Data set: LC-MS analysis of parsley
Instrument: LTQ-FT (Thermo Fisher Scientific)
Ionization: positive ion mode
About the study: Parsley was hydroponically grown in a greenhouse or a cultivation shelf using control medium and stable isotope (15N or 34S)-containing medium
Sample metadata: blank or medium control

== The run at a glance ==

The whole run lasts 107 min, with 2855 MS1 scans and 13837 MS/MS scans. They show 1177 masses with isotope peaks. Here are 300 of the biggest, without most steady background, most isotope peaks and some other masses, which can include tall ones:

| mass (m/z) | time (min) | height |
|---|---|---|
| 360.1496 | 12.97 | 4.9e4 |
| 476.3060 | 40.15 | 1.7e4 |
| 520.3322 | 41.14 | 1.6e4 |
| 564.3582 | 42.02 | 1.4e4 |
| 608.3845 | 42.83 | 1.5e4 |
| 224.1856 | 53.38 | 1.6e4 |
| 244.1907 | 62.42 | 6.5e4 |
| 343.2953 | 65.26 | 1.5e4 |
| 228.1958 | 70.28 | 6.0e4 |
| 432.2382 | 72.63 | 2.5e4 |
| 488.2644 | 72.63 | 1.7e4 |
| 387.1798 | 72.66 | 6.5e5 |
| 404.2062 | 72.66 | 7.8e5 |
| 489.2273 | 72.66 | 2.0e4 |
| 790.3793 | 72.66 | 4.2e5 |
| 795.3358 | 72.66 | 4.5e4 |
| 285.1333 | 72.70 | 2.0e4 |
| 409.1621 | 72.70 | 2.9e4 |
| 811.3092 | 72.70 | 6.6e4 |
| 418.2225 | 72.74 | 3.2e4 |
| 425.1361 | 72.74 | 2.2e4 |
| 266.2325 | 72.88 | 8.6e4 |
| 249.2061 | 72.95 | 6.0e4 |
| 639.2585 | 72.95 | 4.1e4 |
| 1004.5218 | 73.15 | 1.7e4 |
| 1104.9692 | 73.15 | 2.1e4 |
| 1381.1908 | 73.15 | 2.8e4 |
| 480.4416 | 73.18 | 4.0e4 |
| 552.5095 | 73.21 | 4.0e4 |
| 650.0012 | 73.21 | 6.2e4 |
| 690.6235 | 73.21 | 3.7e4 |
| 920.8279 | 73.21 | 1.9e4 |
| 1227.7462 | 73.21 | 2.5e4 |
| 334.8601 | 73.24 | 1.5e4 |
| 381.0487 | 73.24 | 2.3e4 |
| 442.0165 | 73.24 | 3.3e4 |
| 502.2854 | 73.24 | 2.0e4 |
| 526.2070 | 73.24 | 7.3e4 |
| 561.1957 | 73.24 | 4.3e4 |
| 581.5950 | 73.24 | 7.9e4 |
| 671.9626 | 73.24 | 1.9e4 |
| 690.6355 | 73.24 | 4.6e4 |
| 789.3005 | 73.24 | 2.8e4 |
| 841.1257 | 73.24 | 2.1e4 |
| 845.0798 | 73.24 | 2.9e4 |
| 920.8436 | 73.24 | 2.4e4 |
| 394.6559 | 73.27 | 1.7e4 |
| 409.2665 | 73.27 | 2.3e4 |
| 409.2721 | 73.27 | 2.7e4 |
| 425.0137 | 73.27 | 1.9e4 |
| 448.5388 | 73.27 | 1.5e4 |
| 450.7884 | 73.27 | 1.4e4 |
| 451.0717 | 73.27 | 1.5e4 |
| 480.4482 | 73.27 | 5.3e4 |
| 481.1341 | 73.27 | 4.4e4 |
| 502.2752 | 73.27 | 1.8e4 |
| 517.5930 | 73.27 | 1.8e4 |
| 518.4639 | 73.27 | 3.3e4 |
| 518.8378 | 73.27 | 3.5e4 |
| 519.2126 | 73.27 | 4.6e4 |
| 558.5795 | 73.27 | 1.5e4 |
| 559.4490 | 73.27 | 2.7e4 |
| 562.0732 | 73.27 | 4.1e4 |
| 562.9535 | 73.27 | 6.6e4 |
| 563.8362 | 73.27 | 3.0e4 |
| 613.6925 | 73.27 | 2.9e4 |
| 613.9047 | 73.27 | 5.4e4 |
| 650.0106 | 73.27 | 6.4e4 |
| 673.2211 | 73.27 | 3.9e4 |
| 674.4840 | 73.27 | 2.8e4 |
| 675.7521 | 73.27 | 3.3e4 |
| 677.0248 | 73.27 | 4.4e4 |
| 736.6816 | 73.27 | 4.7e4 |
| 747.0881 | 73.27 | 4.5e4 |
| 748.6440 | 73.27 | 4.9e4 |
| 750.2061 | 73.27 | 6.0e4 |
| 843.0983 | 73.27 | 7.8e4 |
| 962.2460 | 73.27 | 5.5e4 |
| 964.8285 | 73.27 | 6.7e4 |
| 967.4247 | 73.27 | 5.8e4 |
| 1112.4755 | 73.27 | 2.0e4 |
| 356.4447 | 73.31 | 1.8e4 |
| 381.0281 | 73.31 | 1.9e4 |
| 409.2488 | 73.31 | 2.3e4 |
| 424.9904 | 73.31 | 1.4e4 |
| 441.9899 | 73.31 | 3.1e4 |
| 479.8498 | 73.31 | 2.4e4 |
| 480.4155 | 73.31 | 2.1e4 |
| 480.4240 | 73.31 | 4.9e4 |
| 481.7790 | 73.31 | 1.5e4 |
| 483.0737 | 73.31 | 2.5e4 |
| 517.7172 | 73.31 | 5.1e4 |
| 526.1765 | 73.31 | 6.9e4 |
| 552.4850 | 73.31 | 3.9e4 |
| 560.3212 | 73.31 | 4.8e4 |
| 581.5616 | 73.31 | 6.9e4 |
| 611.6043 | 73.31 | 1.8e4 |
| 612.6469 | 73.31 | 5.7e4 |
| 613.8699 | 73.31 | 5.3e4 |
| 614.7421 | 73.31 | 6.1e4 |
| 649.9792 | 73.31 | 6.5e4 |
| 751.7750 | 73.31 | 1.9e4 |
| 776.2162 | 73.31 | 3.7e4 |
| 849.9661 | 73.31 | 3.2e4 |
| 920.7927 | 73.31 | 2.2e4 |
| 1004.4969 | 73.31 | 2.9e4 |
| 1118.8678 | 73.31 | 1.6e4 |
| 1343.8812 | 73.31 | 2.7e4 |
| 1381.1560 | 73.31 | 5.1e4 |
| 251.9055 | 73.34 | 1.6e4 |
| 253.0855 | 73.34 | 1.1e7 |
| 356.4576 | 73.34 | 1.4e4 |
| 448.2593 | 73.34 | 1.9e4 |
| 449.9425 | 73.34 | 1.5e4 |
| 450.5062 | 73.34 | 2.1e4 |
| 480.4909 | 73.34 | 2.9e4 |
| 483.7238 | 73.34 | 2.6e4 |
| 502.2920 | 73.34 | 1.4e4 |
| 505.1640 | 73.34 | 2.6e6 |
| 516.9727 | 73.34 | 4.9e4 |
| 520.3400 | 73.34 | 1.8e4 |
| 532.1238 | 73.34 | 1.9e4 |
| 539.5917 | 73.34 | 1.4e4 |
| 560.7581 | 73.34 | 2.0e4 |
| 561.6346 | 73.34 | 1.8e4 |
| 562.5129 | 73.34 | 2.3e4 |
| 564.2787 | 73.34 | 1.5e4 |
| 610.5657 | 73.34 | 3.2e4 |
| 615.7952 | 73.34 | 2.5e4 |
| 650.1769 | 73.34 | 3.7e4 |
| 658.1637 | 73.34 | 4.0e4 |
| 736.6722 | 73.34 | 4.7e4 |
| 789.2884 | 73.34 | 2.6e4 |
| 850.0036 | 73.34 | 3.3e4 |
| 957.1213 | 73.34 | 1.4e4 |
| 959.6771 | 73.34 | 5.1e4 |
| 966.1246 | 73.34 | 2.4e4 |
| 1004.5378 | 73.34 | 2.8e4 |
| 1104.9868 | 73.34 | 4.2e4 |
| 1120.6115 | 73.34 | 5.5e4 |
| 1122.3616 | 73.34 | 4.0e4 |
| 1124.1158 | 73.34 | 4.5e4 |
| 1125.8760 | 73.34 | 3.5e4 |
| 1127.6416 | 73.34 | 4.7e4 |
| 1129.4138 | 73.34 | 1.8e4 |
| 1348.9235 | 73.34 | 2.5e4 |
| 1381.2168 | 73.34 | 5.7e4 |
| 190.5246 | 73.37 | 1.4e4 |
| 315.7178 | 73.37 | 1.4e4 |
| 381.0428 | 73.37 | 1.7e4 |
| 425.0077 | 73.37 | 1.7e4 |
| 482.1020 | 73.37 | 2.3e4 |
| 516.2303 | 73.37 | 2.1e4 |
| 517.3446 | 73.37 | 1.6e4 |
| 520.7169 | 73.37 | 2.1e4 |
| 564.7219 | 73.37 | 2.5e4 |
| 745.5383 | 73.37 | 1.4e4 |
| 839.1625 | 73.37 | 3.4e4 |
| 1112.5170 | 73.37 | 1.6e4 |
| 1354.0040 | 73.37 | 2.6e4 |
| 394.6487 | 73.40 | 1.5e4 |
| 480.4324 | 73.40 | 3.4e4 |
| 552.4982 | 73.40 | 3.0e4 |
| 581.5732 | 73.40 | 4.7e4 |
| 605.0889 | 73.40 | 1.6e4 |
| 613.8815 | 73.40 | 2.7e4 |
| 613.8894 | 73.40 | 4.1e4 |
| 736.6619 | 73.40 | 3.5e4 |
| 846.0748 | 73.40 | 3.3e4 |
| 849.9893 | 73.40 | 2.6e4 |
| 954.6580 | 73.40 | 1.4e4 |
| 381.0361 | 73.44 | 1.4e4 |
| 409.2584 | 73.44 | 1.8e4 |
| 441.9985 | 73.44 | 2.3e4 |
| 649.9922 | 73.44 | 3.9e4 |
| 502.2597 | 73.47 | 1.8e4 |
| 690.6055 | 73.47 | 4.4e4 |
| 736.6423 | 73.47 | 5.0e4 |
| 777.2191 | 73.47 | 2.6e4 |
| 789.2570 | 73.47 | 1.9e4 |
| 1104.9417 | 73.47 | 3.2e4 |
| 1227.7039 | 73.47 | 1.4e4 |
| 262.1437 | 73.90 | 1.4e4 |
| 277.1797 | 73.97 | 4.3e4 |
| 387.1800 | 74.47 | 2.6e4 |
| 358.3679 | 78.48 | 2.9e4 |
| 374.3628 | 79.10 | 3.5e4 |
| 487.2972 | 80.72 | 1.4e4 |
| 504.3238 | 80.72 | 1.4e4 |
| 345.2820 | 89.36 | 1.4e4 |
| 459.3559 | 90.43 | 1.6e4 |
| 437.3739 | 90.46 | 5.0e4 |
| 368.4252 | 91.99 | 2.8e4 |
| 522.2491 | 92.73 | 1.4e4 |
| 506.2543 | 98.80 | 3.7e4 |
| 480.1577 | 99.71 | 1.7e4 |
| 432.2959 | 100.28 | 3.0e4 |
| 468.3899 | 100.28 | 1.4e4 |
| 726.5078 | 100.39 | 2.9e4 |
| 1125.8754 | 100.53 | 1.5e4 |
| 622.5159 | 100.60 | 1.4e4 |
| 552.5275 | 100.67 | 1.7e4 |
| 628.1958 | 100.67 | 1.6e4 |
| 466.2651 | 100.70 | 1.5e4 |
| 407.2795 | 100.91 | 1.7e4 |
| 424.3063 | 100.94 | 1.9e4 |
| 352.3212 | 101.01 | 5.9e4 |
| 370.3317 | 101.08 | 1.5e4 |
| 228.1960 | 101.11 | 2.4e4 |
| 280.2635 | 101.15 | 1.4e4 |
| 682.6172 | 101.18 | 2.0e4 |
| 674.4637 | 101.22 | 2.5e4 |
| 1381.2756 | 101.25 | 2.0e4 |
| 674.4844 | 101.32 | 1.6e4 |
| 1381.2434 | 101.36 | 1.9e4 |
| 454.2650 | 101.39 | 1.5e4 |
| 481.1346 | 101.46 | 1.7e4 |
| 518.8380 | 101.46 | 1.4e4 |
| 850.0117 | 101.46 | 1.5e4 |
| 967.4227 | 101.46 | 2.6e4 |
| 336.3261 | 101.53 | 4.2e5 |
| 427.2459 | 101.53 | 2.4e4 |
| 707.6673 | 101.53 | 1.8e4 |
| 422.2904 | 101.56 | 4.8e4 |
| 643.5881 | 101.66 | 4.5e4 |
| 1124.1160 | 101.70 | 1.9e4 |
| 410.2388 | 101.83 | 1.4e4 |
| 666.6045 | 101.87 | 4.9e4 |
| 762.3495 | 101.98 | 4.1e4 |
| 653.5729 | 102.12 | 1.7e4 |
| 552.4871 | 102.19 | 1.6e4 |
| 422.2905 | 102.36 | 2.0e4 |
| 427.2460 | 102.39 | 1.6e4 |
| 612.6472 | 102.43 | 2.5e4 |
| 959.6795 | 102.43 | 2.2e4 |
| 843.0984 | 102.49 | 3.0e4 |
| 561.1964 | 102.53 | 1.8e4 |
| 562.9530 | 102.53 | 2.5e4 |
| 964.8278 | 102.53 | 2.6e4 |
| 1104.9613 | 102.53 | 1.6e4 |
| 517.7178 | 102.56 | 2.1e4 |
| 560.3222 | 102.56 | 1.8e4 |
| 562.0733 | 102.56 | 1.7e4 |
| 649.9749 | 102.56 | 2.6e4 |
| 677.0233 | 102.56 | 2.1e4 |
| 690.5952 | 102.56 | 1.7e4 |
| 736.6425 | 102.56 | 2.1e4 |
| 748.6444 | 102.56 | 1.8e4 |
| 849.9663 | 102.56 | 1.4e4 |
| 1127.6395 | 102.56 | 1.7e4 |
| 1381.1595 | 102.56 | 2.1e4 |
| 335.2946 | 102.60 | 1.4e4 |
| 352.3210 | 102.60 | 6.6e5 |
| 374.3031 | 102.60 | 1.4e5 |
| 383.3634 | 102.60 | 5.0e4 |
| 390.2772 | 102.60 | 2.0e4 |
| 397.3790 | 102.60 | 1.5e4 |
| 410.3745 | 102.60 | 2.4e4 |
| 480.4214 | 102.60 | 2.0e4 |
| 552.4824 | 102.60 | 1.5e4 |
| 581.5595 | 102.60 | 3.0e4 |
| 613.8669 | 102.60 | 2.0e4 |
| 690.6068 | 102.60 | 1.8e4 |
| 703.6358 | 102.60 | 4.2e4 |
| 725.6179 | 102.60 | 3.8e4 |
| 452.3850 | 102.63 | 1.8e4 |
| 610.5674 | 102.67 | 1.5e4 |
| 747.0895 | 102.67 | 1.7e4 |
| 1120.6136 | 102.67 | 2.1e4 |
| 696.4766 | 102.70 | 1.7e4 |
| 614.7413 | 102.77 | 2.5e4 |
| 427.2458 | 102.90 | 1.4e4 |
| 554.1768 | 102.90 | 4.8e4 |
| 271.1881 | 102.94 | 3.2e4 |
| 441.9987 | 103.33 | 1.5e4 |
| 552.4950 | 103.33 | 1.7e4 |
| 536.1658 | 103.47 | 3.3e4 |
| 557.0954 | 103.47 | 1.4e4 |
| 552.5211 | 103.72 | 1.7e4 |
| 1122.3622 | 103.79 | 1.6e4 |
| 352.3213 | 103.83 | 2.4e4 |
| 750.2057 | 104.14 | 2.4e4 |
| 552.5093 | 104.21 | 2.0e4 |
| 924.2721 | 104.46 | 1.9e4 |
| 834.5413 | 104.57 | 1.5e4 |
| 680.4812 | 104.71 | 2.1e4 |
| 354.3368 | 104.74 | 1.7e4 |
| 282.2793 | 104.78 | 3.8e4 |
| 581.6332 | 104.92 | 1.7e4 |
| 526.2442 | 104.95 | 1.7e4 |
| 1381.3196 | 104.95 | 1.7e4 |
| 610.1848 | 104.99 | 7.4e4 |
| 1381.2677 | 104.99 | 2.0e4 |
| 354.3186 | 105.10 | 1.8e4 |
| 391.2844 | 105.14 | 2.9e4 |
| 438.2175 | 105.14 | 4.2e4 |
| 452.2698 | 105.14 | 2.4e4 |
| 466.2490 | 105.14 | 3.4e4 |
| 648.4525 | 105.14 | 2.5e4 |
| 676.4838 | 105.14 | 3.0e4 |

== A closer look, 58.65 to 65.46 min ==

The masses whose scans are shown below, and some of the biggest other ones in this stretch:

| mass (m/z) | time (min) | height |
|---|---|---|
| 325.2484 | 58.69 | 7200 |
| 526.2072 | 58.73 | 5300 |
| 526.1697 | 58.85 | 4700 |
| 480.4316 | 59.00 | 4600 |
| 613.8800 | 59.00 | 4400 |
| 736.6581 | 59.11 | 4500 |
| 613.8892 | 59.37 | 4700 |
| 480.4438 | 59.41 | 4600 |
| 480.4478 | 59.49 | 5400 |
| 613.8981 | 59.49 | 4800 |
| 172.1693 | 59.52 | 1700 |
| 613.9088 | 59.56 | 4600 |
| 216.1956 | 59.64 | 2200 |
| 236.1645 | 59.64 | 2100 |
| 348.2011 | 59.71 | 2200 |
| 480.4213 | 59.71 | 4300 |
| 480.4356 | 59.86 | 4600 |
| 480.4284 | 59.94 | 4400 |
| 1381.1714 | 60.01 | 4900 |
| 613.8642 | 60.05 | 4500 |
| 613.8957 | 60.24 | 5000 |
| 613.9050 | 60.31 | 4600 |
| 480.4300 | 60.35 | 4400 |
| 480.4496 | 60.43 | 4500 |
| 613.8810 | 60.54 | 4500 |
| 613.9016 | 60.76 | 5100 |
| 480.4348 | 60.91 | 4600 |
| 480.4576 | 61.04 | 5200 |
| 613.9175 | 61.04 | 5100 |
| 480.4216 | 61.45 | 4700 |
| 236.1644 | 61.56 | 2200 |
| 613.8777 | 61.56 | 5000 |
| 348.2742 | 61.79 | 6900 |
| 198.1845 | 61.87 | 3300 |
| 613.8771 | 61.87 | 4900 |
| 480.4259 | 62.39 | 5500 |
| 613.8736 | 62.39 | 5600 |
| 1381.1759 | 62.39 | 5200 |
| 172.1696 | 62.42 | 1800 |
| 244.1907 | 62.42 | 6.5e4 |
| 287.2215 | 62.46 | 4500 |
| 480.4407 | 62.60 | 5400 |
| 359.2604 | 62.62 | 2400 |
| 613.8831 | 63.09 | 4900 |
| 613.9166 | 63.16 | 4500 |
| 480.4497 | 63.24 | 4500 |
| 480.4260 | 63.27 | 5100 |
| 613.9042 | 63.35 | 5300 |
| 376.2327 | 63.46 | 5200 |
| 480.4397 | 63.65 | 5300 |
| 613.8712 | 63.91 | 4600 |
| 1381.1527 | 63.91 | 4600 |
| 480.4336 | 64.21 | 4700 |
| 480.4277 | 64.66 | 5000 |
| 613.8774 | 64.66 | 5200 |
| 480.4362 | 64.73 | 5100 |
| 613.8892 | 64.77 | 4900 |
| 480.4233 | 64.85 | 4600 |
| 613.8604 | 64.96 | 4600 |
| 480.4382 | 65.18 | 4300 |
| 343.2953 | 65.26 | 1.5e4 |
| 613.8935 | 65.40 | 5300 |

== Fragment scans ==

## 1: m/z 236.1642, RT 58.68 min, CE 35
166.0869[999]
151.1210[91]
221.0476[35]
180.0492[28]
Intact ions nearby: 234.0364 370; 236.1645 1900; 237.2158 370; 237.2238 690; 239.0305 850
Ion C14H22NO2+, likely [M+H]+ of C14H21NO2; structure open. Estimated probability 0.73.
Chance of each structure for C14H21NO2 [M+H]+:
  Padimate A, CCCCCOC(=O)c1ccc(N(C)C)cc1: 0.28
  other: 0.72

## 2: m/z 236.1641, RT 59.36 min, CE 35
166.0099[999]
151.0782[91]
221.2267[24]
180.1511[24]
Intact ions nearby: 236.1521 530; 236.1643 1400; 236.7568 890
Tentative composition C14H22NO2+. This scan alone may not settle the call. Much of the strong signal is not assigned to this ion. The spectrum may be mixed.

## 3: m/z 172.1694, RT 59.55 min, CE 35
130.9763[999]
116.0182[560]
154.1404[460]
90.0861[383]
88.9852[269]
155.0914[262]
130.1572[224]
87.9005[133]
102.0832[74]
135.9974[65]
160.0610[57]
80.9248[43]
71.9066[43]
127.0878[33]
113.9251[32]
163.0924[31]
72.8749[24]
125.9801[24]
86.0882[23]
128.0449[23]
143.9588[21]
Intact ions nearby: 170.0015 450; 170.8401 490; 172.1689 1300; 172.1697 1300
Tentative composition C10H22NO+. Much of the strong signal is not assigned to this ion.

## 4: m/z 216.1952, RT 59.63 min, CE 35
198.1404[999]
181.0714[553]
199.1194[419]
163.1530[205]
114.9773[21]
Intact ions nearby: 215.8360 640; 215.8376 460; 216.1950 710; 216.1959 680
Tentative composition C12H26NO2+. This scan alone may not settle the call. Much of the strong signal is not assigned to this ion. The spectrum may be mixed.

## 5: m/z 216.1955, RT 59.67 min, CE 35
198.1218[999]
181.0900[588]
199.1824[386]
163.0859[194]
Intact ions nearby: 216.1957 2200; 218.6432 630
Tentative composition C12H26NO2+. Much of the strong signal is not assigned to this ion.

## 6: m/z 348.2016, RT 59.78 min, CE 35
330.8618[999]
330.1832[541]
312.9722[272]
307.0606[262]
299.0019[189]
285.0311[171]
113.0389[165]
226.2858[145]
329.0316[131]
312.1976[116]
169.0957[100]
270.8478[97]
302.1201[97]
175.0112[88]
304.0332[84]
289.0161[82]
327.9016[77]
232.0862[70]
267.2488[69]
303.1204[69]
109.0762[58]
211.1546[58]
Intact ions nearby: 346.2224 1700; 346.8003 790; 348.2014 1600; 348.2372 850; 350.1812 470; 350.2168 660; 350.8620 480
Unassigned.

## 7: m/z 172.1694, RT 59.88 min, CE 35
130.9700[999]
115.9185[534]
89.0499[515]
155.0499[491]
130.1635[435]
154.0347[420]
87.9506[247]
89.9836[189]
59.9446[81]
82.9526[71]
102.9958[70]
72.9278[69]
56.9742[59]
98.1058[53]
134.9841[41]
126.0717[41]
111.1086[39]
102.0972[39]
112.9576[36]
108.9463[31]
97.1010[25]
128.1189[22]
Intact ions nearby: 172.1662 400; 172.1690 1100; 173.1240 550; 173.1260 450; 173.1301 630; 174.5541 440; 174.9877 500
Tentative composition C10H22NO+. This scan alone may not settle the call. Much of the strong signal is not assigned to this ion.

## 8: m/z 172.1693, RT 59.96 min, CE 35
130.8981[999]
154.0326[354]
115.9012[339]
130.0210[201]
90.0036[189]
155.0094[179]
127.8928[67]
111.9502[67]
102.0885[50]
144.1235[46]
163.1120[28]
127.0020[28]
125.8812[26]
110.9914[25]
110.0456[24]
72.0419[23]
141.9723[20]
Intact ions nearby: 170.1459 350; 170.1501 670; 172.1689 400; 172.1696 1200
Tentative composition C10H22NO+. Much of the strong signal is not assigned to this ion.

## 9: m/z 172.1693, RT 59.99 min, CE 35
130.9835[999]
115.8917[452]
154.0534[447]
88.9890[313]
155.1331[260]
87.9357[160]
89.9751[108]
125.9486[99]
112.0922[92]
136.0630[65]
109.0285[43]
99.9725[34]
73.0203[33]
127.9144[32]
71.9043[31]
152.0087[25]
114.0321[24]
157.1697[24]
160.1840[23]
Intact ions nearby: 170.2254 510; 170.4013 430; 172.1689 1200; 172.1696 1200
Tentative composition C10H22NO+. Much of the strong signal is not assigned to this ion.

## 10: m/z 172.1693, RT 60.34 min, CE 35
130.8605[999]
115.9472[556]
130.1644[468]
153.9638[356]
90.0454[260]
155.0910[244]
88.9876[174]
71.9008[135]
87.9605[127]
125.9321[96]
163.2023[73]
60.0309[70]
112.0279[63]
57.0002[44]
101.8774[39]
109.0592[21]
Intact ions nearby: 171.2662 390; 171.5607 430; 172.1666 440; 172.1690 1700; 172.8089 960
Tentative composition C10H22NO+. Much of the strong signal is not assigned to this ion. The spectrum may be mixed.

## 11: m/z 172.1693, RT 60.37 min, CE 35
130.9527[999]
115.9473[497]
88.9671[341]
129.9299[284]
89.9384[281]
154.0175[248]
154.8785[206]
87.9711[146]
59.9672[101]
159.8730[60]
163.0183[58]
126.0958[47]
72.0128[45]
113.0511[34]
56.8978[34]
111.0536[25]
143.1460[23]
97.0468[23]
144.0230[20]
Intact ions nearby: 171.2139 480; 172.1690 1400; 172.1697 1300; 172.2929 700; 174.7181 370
Tentative composition C10H22NO+. This scan alone may not settle the call. Much of the strong signal is not assigned to this ion. The spectrum may be mixed.

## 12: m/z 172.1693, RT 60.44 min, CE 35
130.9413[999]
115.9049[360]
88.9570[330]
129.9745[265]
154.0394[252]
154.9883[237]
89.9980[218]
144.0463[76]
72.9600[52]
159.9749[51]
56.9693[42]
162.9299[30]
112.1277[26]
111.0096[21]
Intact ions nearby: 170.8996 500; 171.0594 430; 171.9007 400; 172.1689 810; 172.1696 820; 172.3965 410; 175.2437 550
Tentative composition C10H22NO+. This scan alone may not settle the call. Much of the strong signal is not assigned to this ion. The spectrum may be mixed.

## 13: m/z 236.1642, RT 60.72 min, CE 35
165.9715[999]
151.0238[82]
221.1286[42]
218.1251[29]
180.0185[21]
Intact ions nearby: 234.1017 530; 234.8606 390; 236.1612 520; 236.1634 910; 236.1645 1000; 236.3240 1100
Tentative composition C14H22NO2+. Much of the strong signal is not assigned to this ion. The spectrum may be mixed.

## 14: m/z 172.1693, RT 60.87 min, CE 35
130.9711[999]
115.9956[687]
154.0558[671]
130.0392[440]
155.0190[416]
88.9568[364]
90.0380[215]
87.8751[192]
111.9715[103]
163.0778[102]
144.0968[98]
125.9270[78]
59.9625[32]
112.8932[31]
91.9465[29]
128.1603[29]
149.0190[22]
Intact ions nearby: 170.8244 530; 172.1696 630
Tentative composition C10H22NO+. Much of the strong signal is not assigned to this ion.

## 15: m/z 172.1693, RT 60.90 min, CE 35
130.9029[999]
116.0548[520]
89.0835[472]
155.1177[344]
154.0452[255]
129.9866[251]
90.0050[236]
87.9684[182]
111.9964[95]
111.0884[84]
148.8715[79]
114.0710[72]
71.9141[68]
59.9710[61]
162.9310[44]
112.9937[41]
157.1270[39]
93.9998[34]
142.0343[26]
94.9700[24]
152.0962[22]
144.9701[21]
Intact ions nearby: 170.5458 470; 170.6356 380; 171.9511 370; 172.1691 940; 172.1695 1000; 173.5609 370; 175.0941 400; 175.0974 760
Tentative composition C10H22NO+. This scan alone may not settle the call. Much of the strong signal is not assigned to this ion. The spectrum may be mixed.

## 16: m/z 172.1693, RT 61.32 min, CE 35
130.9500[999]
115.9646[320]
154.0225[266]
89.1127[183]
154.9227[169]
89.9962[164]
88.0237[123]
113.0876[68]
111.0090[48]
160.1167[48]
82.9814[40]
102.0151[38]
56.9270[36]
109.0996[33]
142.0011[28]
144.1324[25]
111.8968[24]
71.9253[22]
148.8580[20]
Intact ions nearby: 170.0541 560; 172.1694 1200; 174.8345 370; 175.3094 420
Tentative composition C10H22NO+. This scan alone may not settle the call. Much of the strong signal is not assigned to this ion.

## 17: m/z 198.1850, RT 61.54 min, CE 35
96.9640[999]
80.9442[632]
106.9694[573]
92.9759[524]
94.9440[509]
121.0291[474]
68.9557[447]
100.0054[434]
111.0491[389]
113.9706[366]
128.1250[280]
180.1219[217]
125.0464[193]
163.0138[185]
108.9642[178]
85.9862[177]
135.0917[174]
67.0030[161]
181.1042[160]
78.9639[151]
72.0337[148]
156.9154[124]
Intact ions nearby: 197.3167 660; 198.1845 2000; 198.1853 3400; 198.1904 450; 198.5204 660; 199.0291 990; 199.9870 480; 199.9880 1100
Tentative composition C12H24NO+. Much of the strong signal is not assigned to this ion.

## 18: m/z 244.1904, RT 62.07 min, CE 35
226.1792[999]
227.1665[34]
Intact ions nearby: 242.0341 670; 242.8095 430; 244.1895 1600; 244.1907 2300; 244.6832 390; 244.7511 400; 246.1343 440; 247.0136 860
Ion formula C13H26NO3+; adduct and structure open. Estimated probability 0.97.

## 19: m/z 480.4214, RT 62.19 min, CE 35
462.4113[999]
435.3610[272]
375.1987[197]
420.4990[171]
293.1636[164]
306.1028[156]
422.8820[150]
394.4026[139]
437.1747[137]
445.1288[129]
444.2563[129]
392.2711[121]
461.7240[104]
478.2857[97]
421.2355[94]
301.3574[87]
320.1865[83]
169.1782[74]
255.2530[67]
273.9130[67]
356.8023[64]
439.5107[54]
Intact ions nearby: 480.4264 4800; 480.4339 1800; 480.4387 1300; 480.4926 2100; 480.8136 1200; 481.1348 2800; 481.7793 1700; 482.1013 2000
Candidate ion formulas, none certain: C33H54NO+ 0.23. Losses from the precursor: H2O to 462.4113.

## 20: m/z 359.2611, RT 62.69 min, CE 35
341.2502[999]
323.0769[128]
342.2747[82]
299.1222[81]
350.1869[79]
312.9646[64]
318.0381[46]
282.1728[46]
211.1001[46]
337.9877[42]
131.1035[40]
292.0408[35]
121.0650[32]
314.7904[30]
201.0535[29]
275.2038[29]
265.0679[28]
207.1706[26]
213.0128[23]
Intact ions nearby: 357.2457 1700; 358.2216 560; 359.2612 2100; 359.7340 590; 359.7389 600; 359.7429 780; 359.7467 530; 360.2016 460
Candidate ion formulas, none certain: C20H39O3S+ 0.10. Losses from the precursor: H2O to 341.2502. The spectrum may be mixed.

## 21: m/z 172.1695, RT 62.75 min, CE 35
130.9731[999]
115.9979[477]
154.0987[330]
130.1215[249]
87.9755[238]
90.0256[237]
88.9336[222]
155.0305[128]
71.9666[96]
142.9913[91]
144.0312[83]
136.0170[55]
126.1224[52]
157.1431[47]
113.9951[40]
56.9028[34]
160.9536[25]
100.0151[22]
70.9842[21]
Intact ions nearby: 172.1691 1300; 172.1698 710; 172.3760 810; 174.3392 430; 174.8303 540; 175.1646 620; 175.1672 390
Tentative composition C10H22NO+. Much of the strong signal is not assigned to this ion. The spectrum may be mixed.

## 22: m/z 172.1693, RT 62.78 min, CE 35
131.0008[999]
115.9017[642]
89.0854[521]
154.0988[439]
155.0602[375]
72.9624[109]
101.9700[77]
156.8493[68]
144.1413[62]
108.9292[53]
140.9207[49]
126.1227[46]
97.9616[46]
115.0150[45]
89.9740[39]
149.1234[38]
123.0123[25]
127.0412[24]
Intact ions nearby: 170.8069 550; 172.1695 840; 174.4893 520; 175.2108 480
Tentative composition C10H22NO+. This scan alone may not settle the call. Much of the strong signal is not assigned to this ion.

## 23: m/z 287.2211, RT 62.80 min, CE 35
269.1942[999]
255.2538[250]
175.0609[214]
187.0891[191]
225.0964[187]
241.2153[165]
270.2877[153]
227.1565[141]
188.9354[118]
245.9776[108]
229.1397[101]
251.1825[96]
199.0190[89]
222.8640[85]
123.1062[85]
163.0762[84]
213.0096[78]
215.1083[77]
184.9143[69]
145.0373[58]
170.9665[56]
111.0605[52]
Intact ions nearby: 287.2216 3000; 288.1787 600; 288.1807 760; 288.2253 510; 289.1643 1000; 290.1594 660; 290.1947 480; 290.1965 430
Tentative composition C16H31O4+. Much of the strong signal is not assigned to this ion.

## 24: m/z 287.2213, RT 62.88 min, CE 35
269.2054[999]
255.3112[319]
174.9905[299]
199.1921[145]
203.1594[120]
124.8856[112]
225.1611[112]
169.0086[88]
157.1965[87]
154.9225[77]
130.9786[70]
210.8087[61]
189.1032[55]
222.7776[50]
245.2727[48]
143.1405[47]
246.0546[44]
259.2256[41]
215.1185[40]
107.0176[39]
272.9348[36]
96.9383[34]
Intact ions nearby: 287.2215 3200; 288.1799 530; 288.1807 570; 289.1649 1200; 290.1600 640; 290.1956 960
Tentative composition C16H31O4+. Much of the strong signal is not assigned to this ion.

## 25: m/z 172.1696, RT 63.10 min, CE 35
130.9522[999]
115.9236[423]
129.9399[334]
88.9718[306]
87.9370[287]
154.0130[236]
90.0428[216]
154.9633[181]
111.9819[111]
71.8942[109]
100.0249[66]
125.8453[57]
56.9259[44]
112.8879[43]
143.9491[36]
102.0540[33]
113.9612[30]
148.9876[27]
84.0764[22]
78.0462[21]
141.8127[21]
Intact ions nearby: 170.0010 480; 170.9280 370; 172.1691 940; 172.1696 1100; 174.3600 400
Tentative composition C10H22NO+. Much of the strong signal is not assigned to this ion.

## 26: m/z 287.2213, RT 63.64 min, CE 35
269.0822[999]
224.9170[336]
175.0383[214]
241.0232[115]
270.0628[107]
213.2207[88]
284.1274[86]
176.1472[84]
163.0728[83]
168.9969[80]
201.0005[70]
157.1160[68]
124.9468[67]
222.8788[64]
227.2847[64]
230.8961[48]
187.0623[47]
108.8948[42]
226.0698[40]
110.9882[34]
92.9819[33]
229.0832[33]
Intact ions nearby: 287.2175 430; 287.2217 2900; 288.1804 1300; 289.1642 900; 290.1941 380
Tentative composition C16H31O4+. Much of the strong signal is not assigned to this ion.

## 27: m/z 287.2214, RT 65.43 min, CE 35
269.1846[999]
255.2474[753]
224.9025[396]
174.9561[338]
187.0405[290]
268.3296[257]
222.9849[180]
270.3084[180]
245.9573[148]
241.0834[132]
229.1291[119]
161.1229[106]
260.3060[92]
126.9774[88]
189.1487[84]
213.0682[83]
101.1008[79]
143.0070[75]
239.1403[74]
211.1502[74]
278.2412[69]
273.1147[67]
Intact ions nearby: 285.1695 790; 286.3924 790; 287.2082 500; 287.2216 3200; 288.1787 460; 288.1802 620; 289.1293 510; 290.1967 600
Tentative composition C16H31O4+. Much of the strong signal is not assigned to this ion.

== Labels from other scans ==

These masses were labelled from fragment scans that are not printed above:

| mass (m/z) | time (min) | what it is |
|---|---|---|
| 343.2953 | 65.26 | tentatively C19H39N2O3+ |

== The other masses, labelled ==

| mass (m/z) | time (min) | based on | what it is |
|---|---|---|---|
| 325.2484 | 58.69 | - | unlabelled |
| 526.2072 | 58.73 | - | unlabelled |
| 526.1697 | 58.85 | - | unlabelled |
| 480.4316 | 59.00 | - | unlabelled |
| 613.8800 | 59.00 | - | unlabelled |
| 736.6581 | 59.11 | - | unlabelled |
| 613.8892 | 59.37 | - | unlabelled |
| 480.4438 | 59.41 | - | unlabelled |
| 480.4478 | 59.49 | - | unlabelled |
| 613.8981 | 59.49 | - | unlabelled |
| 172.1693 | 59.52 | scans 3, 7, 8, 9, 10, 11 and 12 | tentatively C10H22NO+ (the spectrum may be mixed) |
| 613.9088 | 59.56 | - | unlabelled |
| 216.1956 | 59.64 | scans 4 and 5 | tentatively C12H26NO2+ (the spectrum may be mixed) |
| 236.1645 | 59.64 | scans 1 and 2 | probably C14H21NO2 [M+H]+ |
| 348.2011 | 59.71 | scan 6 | unlabelled |
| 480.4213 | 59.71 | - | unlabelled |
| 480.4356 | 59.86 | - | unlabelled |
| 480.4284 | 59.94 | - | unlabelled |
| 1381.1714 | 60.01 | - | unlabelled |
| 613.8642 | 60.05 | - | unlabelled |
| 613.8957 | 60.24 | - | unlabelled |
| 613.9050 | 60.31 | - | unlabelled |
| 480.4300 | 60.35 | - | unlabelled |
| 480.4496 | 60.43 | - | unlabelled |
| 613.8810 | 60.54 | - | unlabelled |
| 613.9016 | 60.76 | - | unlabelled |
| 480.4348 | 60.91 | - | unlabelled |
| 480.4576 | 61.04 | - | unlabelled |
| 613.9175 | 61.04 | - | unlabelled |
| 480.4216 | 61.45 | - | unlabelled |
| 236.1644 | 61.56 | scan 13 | tentatively C14H22NO2+ (the spectrum may be mixed) |
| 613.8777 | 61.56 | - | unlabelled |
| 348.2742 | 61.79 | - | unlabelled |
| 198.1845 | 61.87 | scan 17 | tentatively C12H24NO+ (the spectrum may be mixed) |
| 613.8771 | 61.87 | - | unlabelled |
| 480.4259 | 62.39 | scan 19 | unlabelled |
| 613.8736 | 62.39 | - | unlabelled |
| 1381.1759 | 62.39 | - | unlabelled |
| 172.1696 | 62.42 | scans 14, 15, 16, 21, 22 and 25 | tentatively C10H22NO+ (the spectrum may be mixed) |
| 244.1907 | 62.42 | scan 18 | C13H26NO3+ |
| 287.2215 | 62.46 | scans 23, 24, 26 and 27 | tentatively C16H31O4+ (the spectrum may be mixed) |
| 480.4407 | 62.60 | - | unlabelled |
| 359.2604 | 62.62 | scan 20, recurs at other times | unlabelled (perhaps background, or a peak's tail) |
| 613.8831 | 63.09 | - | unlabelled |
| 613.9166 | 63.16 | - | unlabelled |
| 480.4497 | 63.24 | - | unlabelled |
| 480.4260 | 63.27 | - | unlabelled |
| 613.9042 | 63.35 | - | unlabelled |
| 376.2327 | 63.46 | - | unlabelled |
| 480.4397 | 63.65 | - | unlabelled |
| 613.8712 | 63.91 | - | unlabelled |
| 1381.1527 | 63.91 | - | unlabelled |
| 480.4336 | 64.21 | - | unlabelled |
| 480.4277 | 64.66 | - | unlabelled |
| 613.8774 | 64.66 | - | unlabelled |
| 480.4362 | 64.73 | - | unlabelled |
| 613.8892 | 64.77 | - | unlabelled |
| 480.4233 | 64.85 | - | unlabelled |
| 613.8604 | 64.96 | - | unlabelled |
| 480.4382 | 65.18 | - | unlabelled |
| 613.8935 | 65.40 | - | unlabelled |